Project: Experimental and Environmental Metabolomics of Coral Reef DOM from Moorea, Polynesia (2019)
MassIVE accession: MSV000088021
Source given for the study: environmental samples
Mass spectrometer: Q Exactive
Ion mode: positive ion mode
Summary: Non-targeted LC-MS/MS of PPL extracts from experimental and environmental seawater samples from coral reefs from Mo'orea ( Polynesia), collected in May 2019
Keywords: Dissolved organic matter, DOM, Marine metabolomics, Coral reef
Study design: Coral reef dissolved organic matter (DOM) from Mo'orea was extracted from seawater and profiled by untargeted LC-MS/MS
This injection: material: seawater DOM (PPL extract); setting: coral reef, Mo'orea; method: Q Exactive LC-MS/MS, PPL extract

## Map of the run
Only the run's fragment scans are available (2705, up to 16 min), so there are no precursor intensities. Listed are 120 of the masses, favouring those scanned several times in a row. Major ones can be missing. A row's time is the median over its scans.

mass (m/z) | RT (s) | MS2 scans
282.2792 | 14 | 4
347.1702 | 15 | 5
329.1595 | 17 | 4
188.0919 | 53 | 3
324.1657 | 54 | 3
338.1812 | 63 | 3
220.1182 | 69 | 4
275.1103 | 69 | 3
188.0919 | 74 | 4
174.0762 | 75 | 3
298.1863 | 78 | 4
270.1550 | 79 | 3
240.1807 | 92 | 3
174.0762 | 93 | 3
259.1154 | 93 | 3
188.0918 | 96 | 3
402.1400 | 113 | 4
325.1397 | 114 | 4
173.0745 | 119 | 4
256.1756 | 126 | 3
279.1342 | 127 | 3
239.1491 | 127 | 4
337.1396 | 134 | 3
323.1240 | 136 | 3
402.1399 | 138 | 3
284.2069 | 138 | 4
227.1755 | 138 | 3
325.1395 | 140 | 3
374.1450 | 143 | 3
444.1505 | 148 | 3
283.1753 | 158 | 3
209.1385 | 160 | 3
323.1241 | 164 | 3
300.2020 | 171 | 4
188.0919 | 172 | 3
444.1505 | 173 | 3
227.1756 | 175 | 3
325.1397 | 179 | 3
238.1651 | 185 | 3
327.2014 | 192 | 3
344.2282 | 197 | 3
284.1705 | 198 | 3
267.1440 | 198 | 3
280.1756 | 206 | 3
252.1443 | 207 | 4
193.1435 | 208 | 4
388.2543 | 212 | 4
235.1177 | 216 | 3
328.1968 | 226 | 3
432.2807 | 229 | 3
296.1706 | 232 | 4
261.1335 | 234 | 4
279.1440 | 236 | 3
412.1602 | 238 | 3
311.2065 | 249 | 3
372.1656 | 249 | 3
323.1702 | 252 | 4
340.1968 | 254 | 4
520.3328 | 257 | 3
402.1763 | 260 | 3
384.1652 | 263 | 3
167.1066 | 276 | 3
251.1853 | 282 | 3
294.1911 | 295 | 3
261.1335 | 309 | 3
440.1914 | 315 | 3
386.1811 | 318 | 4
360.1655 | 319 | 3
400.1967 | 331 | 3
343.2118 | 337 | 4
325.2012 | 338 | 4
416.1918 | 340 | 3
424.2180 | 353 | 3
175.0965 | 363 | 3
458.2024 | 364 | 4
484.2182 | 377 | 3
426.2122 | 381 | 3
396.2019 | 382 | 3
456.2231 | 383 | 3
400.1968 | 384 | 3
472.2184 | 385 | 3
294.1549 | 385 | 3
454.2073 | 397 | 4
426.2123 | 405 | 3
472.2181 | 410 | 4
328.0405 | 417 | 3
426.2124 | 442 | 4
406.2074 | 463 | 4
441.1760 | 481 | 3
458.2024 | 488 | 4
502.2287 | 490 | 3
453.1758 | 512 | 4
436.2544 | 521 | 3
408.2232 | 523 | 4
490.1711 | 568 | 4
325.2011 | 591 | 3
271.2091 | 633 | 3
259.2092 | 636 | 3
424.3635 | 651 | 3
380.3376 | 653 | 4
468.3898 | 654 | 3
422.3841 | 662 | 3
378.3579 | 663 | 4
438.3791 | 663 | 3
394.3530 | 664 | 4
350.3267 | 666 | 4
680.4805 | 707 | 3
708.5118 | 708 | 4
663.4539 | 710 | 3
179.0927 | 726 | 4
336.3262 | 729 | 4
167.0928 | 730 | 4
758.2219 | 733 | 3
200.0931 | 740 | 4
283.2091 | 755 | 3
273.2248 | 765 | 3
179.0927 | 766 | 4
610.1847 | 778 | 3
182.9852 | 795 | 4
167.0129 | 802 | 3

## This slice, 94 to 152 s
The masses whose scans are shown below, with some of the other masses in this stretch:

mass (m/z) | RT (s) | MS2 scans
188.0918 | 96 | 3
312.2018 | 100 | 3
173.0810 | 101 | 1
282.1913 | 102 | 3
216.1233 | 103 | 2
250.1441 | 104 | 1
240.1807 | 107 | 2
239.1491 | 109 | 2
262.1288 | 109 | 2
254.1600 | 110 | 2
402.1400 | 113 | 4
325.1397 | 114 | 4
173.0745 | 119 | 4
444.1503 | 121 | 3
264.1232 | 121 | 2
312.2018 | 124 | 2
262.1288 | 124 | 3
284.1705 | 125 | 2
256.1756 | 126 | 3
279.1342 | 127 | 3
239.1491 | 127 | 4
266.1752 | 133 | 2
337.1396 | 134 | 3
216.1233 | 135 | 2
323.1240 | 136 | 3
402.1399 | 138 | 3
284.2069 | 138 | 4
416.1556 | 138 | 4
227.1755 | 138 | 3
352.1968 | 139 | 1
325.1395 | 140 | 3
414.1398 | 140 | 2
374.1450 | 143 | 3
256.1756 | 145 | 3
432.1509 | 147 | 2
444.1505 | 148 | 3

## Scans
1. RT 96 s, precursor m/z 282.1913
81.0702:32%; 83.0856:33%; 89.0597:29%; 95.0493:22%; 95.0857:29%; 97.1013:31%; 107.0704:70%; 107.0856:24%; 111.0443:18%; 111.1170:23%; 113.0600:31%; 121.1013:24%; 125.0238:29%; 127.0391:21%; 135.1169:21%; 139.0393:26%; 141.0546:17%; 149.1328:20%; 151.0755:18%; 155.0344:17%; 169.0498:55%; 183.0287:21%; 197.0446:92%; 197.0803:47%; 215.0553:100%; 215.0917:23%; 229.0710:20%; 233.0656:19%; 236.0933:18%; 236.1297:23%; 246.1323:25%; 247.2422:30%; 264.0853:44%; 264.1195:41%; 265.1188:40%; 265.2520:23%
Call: Best ion formula, uncertain: C12H28NO6+.

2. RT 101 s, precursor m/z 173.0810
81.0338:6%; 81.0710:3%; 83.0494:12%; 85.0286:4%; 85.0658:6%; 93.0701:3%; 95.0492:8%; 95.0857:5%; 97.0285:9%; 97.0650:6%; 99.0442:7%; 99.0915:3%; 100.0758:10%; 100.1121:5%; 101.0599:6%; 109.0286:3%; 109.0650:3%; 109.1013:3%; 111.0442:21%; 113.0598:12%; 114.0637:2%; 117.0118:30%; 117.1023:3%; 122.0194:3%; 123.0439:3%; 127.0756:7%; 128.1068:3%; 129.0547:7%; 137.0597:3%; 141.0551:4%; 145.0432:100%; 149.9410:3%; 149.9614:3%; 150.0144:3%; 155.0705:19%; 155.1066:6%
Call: Mass differences fit H2O to 155.0705, C2H4O2 to 113.0598. Fragments with one fitting formula: 155.0705 C8H11O3+, 129.0547 C6H9O3+, 127.0756 C7H11O2+, 113.0598 C6H9O2+, 111.0442 C6H7O2+, 101.0599 C5H9O2+, 100.0758 C5H10NO+, 99.0442 C5H7O2+, 97.0650 C6H9O+, 97.0285 C5H5O2+, 95.0857 C7H11+, 95.0492 C6H7O+, 83.0494 C5H7O+, 81.0338 C5H5O+. Formula: undetermined. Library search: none.

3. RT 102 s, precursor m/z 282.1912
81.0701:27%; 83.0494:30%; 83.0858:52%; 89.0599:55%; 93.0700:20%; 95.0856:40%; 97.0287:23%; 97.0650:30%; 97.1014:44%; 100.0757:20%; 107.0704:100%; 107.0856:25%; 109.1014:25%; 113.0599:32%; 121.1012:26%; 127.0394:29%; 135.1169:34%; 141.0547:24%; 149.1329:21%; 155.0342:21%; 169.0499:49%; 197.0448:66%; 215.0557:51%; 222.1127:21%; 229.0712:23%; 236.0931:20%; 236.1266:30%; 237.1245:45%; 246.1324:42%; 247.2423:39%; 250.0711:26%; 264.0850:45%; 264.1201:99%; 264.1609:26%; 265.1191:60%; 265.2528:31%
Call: Best ion formula, uncertain: C12H28NO6+. This ion alone may not settle the call. Estimated probability 0.73.
Peaks: 149.1329 = C11H17+; 141.0547 = C7H9O3+; 135.1169 = C10H15+; 127.0394 = C6H7O3+; 121.1012 = C9H13+; 113.0599 = C6H9O2+; 109.1014 = C8H13+; 107.0856 = C8H11+; 107.0704 = C4H11O3+; 100.0757 = C5H10NO+; 97.1014 = C7H13+; 97.0650 = C6H9O+; 97.0287 = C5H5O2+; 95.0856 = C7H11+; 93.0700 = C7H9+; 89.0599 = C4H9O2+; 83.0858 = C6H11+; 83.0494 = C5H7O+; 81.0701 = C6H9+

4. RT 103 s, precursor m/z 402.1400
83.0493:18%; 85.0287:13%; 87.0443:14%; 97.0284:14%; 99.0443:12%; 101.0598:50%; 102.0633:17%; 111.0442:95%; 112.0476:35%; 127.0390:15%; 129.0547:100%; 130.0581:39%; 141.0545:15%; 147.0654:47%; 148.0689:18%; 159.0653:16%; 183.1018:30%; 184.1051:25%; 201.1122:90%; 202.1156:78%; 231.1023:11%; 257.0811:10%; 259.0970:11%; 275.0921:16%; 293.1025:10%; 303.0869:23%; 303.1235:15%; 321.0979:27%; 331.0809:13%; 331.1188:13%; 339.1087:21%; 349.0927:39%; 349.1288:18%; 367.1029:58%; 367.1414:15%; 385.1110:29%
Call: Ion C17H24NO10+, likely [M+NH4]+ of C17H20O10; structure open. Estimated probability 0.90.
Peaks: 367.1029 = C17H19O9+; 349.0927 = C17H17O8+; 339.1087 = C16H19O8+; 331.0809 = C17H15O7+; 321.0979 = C16H17O7+; 303.0869 = C16H15O6+; 293.1025 = C15H17O6+; 275.0921 = C15H15O5+; 259.0970 = C15H15O4+; 257.0811 = C15H13O4+; 231.1023 = C14H15O3+; 201.1122 = C10H17O4+; 183.1018 = C10H15O3+; 159.0653 = C7H11O4+; 147.0654 = C6H11O4+; 141.0545 = C7H9O3+; 129.0547 = C6H9O3+; 127.0390 = C6H7O3+; 111.0442 = C6H7O2+; 101.0598 = C5H9O2+; 99.0443 = C5H7O2+; 97.0284 = C5H5O2+; 87.0443 = C4H7O2+; 85.0287 = C4H5O2+; 83.0493 = C5H7O+

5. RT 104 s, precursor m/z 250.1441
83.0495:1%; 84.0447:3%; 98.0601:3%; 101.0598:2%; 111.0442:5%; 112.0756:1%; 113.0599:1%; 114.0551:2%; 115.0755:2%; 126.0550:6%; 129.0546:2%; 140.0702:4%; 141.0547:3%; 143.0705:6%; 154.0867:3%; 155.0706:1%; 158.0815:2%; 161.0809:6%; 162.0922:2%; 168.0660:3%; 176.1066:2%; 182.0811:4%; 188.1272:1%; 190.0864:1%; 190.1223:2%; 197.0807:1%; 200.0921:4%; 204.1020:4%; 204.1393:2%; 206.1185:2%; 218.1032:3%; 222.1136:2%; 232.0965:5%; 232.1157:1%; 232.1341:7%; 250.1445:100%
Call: Ion formula C14H20NO3+; adduct and structure open. Estimated probability 1.00.
Peaks: 250.1445 = precursor; 232.1341 = C14H18NO2+; 222.1136 = C12H16NO3+; 206.1185 = C12H16NO2+; 204.1393 = C13H18NO+; 204.1020 = C12H14NO2+; 190.1223 = C12H16NO+; 190.0864 = C11H12NO2+; 182.0811 = C9H12NO3+; 176.1066 = C11H14NO+; 168.0660 = C8H10NO3+; 162.0922 = C10H12NO+; 158.0815 = C7H12NO3+; 155.0706 = C8H11O3+; 154.0867 = C8H12NO2+; 143.0705 = C7H11O3+; 141.0547 = C7H9O3+; 140.0702 = C7H10NO2+; 129.0546 = C6H9O3+; 126.0550 = C6H8NO2+; 115.0755 = C6H11O2+; 114.0551 = C5H8NO2+; 113.0599 = C6H9O2+; 112.0756 = C6H10NO+; 111.0442 = C6H7O2+; 101.0598 = C5H9O2+; 98.0601 = C5H8NO+; 84.0447 = C4H6NO+; 83.0495 = C5H7O+

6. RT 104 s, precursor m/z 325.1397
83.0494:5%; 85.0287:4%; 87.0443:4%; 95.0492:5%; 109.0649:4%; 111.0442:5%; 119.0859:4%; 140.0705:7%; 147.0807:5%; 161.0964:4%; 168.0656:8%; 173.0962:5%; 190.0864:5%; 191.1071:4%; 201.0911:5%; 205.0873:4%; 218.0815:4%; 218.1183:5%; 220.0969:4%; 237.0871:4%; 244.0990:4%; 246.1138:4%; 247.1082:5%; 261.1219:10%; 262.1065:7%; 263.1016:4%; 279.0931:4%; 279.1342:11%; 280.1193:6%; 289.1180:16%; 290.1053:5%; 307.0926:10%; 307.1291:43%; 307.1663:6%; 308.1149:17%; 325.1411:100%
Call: Ion C15H21N2O6+, likely [M+H]+ of C15H20N2O6; structure open. Estimated probability 0.87.
Peaks: 325.1411 = precursor; 307.1291 = C15H19N2O5+; 289.1180 = C15H17N2O4+; 280.1193 = C14H18NO5+; 279.1342 = C14H19N2O4+; 262.1065 = C14H16NO4+; 247.1082 = C13H15N2O3+; 246.1138 = C14H16NO3+; 237.0871 = C11H13N2O4+; 220.0969 = C12H14NO3+; 218.1183 = C13H16NO2+; 218.0815 = C12H12NO3+; 201.0911 = C13H13O2+; 191.1071 = C12H15O2+; 190.0864 = C11H12NO2+; 173.0962 = C12H13O+; 168.0656 = C8H10NO3+; 161.0964 = C11H13O+; 147.0807 = C10H11O+; 140.0705 = C7H10NO2+; 119.0859 = C9H11+; 111.0442 = C6H7O2+; 109.0649 = C7H9O+; 95.0492 = C6H7O+; 87.0443 = C4H7O2+; 85.0287 = C4H5O2+; 83.0494 = C5H7O+

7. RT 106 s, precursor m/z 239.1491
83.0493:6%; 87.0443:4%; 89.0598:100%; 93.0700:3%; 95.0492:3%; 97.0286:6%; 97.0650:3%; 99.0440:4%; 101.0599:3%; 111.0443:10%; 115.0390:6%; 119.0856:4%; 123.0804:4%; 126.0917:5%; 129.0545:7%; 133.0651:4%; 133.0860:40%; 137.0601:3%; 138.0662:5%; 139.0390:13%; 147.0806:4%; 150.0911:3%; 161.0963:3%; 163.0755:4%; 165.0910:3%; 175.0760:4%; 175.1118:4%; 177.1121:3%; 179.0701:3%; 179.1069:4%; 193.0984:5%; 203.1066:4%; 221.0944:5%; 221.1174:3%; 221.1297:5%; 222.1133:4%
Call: Fragments with one fitting formula: 133.0860 C6H13O3+, 126.0917 C7H12NO+, 89.0598 C4H9O2+. Often a marker: 133.0860 (polyethylene glycol unit), 89.0598 (polyethylene glycol unit); isomers are possible. Formula candidates: C10H23O6+ 0.44. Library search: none.

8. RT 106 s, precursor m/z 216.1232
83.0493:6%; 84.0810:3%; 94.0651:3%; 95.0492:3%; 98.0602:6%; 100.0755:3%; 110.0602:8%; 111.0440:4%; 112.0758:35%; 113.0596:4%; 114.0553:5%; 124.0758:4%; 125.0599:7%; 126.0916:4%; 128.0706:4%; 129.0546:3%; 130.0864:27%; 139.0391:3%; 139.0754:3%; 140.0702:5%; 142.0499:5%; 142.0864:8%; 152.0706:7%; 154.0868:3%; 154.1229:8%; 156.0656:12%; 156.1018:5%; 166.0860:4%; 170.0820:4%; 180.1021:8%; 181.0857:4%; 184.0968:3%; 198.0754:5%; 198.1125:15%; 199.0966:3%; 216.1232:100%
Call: Ion C10H18NO4+, likely [M+H]+ of C10H17NO4; structure open. Estimated probability 0.88.
Peaks: 216.1232 = precursor; 199.0966 = C10H15O4+; 198.1125 = C10H16NO3+; 184.0968 = C9H14NO3+; 181.0857 = C10H13O3+; 180.1021 = C10H14NO2+; 170.0820 = C8H12NO3+; 166.0860 = C9H12NO2+; 156.1018 = C8H14NO2+; 156.0656 = C7H10NO3+; 154.1229 = C9H16NO+; 154.0868 = C8H12NO2+; 152.0706 = C8H10NO2+; 142.0864 = C7H12NO2+; 142.0499 = C6H8NO3+; 140.0702 = C7H10NO2+; 139.0754 = C8H11O2+; 139.0391 = C7H7O3+; 130.0864 = C6H12NO2+; 129.0546 = C6H9O3+; 128.0706 = C6H10NO2+; 126.0916 = C7H12NO+; 125.0599 = C7H9O2+; 124.0758 = C7H10NO+; 114.0553 = C5H8NO2+; 113.0596 = C6H9O2+; 112.0758 = C6H10NO+; 111.0440 = C6H7O2+; 110.0602 = C6H8NO+; 100.0755 = C5H10NO+; 98.0602 = C5H8NO+; 95.0492 = C6H7O+; 94.0651 = C6H8N+; 84.0810 = C5H10N+; 83.0493 = C5H7O+

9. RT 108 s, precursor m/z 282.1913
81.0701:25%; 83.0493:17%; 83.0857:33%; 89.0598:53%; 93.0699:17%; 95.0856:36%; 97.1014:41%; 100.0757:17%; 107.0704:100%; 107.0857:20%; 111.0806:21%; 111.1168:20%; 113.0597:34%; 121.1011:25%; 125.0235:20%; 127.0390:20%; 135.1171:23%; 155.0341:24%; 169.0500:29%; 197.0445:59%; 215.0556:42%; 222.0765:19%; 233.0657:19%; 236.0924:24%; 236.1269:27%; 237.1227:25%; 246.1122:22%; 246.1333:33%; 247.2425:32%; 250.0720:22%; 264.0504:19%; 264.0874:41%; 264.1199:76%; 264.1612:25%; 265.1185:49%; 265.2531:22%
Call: Best ion formula, uncertain: C12H28NO6+. This ion alone may not settle the call.

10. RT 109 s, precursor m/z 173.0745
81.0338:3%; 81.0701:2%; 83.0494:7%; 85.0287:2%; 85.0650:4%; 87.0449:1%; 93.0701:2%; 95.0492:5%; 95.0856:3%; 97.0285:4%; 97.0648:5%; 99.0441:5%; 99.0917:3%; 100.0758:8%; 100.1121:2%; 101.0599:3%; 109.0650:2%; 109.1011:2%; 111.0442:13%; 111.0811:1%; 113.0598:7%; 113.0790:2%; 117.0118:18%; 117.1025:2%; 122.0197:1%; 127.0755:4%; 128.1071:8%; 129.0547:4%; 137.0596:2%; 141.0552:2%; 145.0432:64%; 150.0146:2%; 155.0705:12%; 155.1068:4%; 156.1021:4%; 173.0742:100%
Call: Ion C7H13N2OS+, likely [M+H]+ of C7H12N2OS; structure open. Estimated probability 0.86.
Peaks: 173.0742 = precursor; 145.0432 = C5H9N2OS+; 117.0118 = C3H5N2OS+; 100.0758 = C5H10NO+; 99.0917 = C5H11N2+; 97.0648 = C6H9O+; 95.0856 = C7H11+; 95.0492 = C6H7O+; 85.0650 = C5H9O+; 83.0494 = C5H7O+; 81.0338 = C5H5O+

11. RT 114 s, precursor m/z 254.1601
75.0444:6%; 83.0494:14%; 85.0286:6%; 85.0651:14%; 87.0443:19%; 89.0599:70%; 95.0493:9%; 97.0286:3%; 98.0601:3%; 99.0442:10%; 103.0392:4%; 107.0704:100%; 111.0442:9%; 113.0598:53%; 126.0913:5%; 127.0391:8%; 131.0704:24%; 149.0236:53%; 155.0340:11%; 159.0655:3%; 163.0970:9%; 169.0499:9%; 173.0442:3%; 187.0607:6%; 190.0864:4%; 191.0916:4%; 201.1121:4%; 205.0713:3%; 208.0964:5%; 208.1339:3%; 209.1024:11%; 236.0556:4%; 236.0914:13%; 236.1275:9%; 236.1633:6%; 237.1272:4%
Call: Ion C10H24NO6+, likely [M+NH4]+ of C10H20O6; structure open. Estimated probability 1.00. Class: Organooxygen compounds.
Peaks: 209.1024 = C8H17O6+; 163.0970 = C7H15O4+; 131.0704 = C6H11O3+; 127.0391 = C6H7O3+; 113.0598 = C6H9O2+; 111.0442 = C6H7O2+; 107.0704 = C4H11O3+; 103.0392 = C4H7O3+; 99.0442 = C5H7O2+; 95.0493 = C6H7O+; 89.0599 = C4H9O2+; 87.0443 = C4H7O2+; 85.0651 = C5H9O+; 85.0286 = C4H5O2+; 83.0494 = C5H7O+; 75.0444 = C3H7O2+

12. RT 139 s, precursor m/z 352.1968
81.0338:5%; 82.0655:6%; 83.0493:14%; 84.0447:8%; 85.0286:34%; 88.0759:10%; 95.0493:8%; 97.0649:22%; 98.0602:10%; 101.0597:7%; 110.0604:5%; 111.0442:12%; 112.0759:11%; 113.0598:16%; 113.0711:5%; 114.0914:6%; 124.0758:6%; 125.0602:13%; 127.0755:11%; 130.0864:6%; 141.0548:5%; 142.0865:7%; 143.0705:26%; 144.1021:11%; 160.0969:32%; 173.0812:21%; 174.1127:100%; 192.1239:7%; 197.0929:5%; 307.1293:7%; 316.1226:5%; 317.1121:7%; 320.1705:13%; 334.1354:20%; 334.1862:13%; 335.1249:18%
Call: Best ion formula, uncertain: C15H30NO8+. Estimated probability 0.90.
Peaks: 334.1862 = C15H28NO7+; 320.1705 = C14H26NO7+; 192.1239 = C8H18NO4+; 174.1127 = C8H16NO3+; 173.0812 = C8H13O4+; 160.0969 = C7H14NO3+; 144.1021 = C7H14NO2+; 143.0705 = C7H11O3+; 142.0865 = C7H12NO2+; 141.0548 = C7H9O3+; 130.0864 = C6H12NO2+; 127.0755 = C7H11O2+; 125.0602 = C7H9O2+; 124.0758 = C7H10NO+; 114.0914 = C6H12NO+; 113.0598 = C6H9O2+; 112.0759 = C6H10NO+; 111.0442 = C6H7O2+; 110.0604 = C6H8NO+; 101.0597 = C5H9O2+; 98.0602 = C5H8NO+; 97.0649 = C6H9O+; 95.0493 = C6H7O+; 88.0759 = C4H10NO+; 85.0286 = C4H5O2+; 84.0447 = C4H6NO+; 83.0493 = C5H7O+; 82.0655 = C5H8N+; 81.0338 = C5H5O+

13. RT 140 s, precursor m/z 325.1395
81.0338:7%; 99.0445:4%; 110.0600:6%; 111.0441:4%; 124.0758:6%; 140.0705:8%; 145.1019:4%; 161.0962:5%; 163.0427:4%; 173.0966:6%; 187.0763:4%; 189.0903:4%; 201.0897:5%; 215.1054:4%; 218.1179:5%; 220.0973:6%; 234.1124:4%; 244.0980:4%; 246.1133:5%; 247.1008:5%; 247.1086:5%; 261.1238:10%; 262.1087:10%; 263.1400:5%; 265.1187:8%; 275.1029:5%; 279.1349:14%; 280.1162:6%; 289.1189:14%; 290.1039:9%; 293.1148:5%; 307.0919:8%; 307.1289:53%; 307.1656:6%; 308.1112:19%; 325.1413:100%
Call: Ion formula C15H21N2O6+; adduct and structure open. Estimated probability 0.99.
Peaks: 325.1413 = precursor; 307.1289 = C15H19N2O5+; 289.1189 = C15H17N2O4+; 279.1349 = C14H19N2O4+; 275.1029 = C14H15N2O4+; 265.1187 = C13H17N2O4+; 263.1400 = C14H19N2O3+; 262.1087 = C14H16NO4+; 261.1238 = C14H17N2O3+; 247.1086 = C13H15N2O3+; 246.1133 = C14H16NO3+; 244.0980 = C14H14NO3+; 234.1124 = C13H16NO3+; 220.0973 = C12H14NO3+; 218.1179 = C13H16NO2+; 189.0903 = C12H13O2+; 187.0763 = C12H11O2+; 173.0966 = C12H13O+; 161.0962 = C11H13O+; 145.1019 = C11H13+; 140.0705 = C7H10NO2+; 124.0758 = C7H10NO+; 111.0441 = C6H7O2+; 110.0600 = C6H8NO+; 99.0445 = C5H7O2+; 81.0338 = C5H5O+

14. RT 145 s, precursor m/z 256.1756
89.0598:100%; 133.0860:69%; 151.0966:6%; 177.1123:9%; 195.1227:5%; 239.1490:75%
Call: Best structure, with high confidence: pentaethylene glycol, OCCOCCOCCOCCOCCO (C10H22O6, [M+NH4]+). Estimated probability 0.91.
Structure candidates for C10H22O6 [M+NH4]+, most likely first: pentaethylene glycol, OCCOCCOCCOCCOCCO 0.91; something else 0.09
Peaks: 239.1490 = C10H23O6+; 195.1227 = C8H19O5+ (*OCCOCCOCCOCCO); 177.1123 = C8H17O4+ (*CCOCCOCCOCCO); 151.0966 = C6H15O4+ (*OCCOCCOCCO); 133.0860 = C6H13O3+ (*CCOCCOCCO); 89.0598 = C4H9O2+ (*CCOCCO)

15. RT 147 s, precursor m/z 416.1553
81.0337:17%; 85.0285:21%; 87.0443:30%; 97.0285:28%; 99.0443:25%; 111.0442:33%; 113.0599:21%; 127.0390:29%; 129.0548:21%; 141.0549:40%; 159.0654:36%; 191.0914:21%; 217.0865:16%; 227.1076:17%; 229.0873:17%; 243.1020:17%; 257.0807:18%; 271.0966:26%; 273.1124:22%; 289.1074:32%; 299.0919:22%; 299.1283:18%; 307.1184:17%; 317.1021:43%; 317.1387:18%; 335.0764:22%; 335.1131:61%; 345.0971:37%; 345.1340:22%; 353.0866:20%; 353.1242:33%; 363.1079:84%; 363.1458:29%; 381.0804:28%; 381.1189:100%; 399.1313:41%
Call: Ion C18H26NO10+, likely [M+NH4]+ of C18H22O10; structure open. Estimated probability 0.96.
Peaks: 381.1189 = C18H21O9+; 363.1079 = C18H19O8+; 353.1242 = C17H21O8+; 353.0866 = C16H17O9+; 345.0971 = C18H17O7+; 335.1131 = C17H19O7+; 335.0764 = C16H15O8+; 317.1021 = C17H17O6+; 307.1184 = C16H19O6+; 299.0919 = C17H15O5+; 289.1074 = C16H17O5+; 273.1124 = C16H17O4+; 271.0966 = C16H15O4+; 257.0807 = C15H13O4+; 243.1020 = C15H15O3+; 227.1076 = C15H15O2+; 217.0865 = C13H13O3+; 191.0914 = C8H15O5+; 159.0654 = C7H11O4+; 141.0549 = C7H9O3+; 129.0548 = C6H9O3+; 127.0390 = C6H7O3+; 113.0599 = C6H9O2+; 111.0442 = C6H7O2+; 99.0443 = C5H7O2+; 97.0285 = C5H5O2+; 87.0443 = C4H7O2+; 85.0285 = C4H5O2+; 81.0337 = C5H5O+

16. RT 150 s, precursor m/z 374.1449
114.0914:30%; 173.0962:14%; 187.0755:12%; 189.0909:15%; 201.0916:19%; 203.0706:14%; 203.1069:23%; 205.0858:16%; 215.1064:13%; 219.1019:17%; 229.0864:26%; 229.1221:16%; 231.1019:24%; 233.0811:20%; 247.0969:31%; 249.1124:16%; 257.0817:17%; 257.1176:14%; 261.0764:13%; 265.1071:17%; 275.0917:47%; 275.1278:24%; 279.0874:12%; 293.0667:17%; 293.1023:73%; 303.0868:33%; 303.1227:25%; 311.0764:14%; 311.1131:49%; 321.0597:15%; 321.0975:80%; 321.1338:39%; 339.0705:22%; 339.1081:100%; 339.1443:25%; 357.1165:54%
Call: Ion formula C16H24NO9+; adduct and structure open. Estimated probability 1.00.
Peaks: 339.1081 = C16H19O8+; 321.0975 = C16H17O7+; 311.1131 = C15H19O7+; 311.0764 = C14H15O8+; 303.0868 = C16H15O6+; 293.1023 = C15H17O6+; 293.0667 = C14H13O7+; 279.0874 = C14H15O6+; 275.0917 = C15H15O5+; 265.1071 = C14H17O5+; 261.0764 = C14H13O5+; 257.0817 = C15H13O4+; 249.1124 = C14H17O4+; 247.0969 = C14H15O4+; 233.0811 = C13H13O4+; 231.1019 = C14H15O3+; 229.1221 = C15H17O2+; 229.0864 = C14H13O3+; 219.1019 = C13H15O3+; 215.1064 = C14H15O2+; 205.0858 = C12H13O3+; 203.1069 = C13H15O2+; 203.0706 = C12H11O3+; 201.0916 = C13H13O2+; 189.0909 = C12H13O2+; 187.0755 = C12H11O2+; 173.0962 = C12H13O+

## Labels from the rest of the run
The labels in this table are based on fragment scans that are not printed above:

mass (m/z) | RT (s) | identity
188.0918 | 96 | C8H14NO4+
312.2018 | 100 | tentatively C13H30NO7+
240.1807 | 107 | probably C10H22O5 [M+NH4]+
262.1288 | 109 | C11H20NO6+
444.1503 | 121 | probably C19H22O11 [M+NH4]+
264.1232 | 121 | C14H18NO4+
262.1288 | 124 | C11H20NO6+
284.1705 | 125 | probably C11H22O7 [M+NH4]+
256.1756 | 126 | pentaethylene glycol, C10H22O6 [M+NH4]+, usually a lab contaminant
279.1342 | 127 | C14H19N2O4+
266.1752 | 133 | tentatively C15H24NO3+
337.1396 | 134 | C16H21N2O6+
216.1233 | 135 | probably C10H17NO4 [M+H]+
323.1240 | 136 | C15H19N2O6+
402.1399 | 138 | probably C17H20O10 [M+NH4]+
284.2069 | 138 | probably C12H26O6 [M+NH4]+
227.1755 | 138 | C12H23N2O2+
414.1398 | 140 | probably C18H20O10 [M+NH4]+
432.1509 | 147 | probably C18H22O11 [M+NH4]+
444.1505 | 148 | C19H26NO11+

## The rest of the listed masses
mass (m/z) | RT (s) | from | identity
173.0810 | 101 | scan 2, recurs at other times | not assigned (perhaps background, or a peak's tail)
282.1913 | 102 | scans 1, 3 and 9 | tentatively C12H28NO6+
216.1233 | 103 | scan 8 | probably C10H17NO4 [M+H]+
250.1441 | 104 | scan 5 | C14H20NO3+
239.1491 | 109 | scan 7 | not assigned
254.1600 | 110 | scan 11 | probably C10H20O6 [M+NH4]+
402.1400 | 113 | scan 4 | probably C17H20O10 [M+NH4]+
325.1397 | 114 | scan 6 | probably C15H20N2O6 [M+H]+
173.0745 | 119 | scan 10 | probably C7H12N2OS [M+H]+
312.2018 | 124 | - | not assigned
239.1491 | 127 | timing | probably [M+H]+ of the molecule that gives 256.1756 (pentaethylene glycol), usually a lab contaminant
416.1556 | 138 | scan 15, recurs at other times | probably C18H22O10 [M+NH4]+ (perhaps background, or a peak's tail)
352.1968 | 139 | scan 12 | tentatively C15H30NO8+
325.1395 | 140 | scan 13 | C15H21N2O6+
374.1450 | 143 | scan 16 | C16H24NO9+
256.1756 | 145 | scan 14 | pentaethylene glycol, C10H22O6 [M+NH4]+, usually a lab contaminant

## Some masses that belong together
- At 126 s, 2 masses probably come from one molecule, pentaethylene glycol (C10H22O6), usually a lab contaminant: 256.1756 [M+NH4]+ and 239.1491 [M+H]+.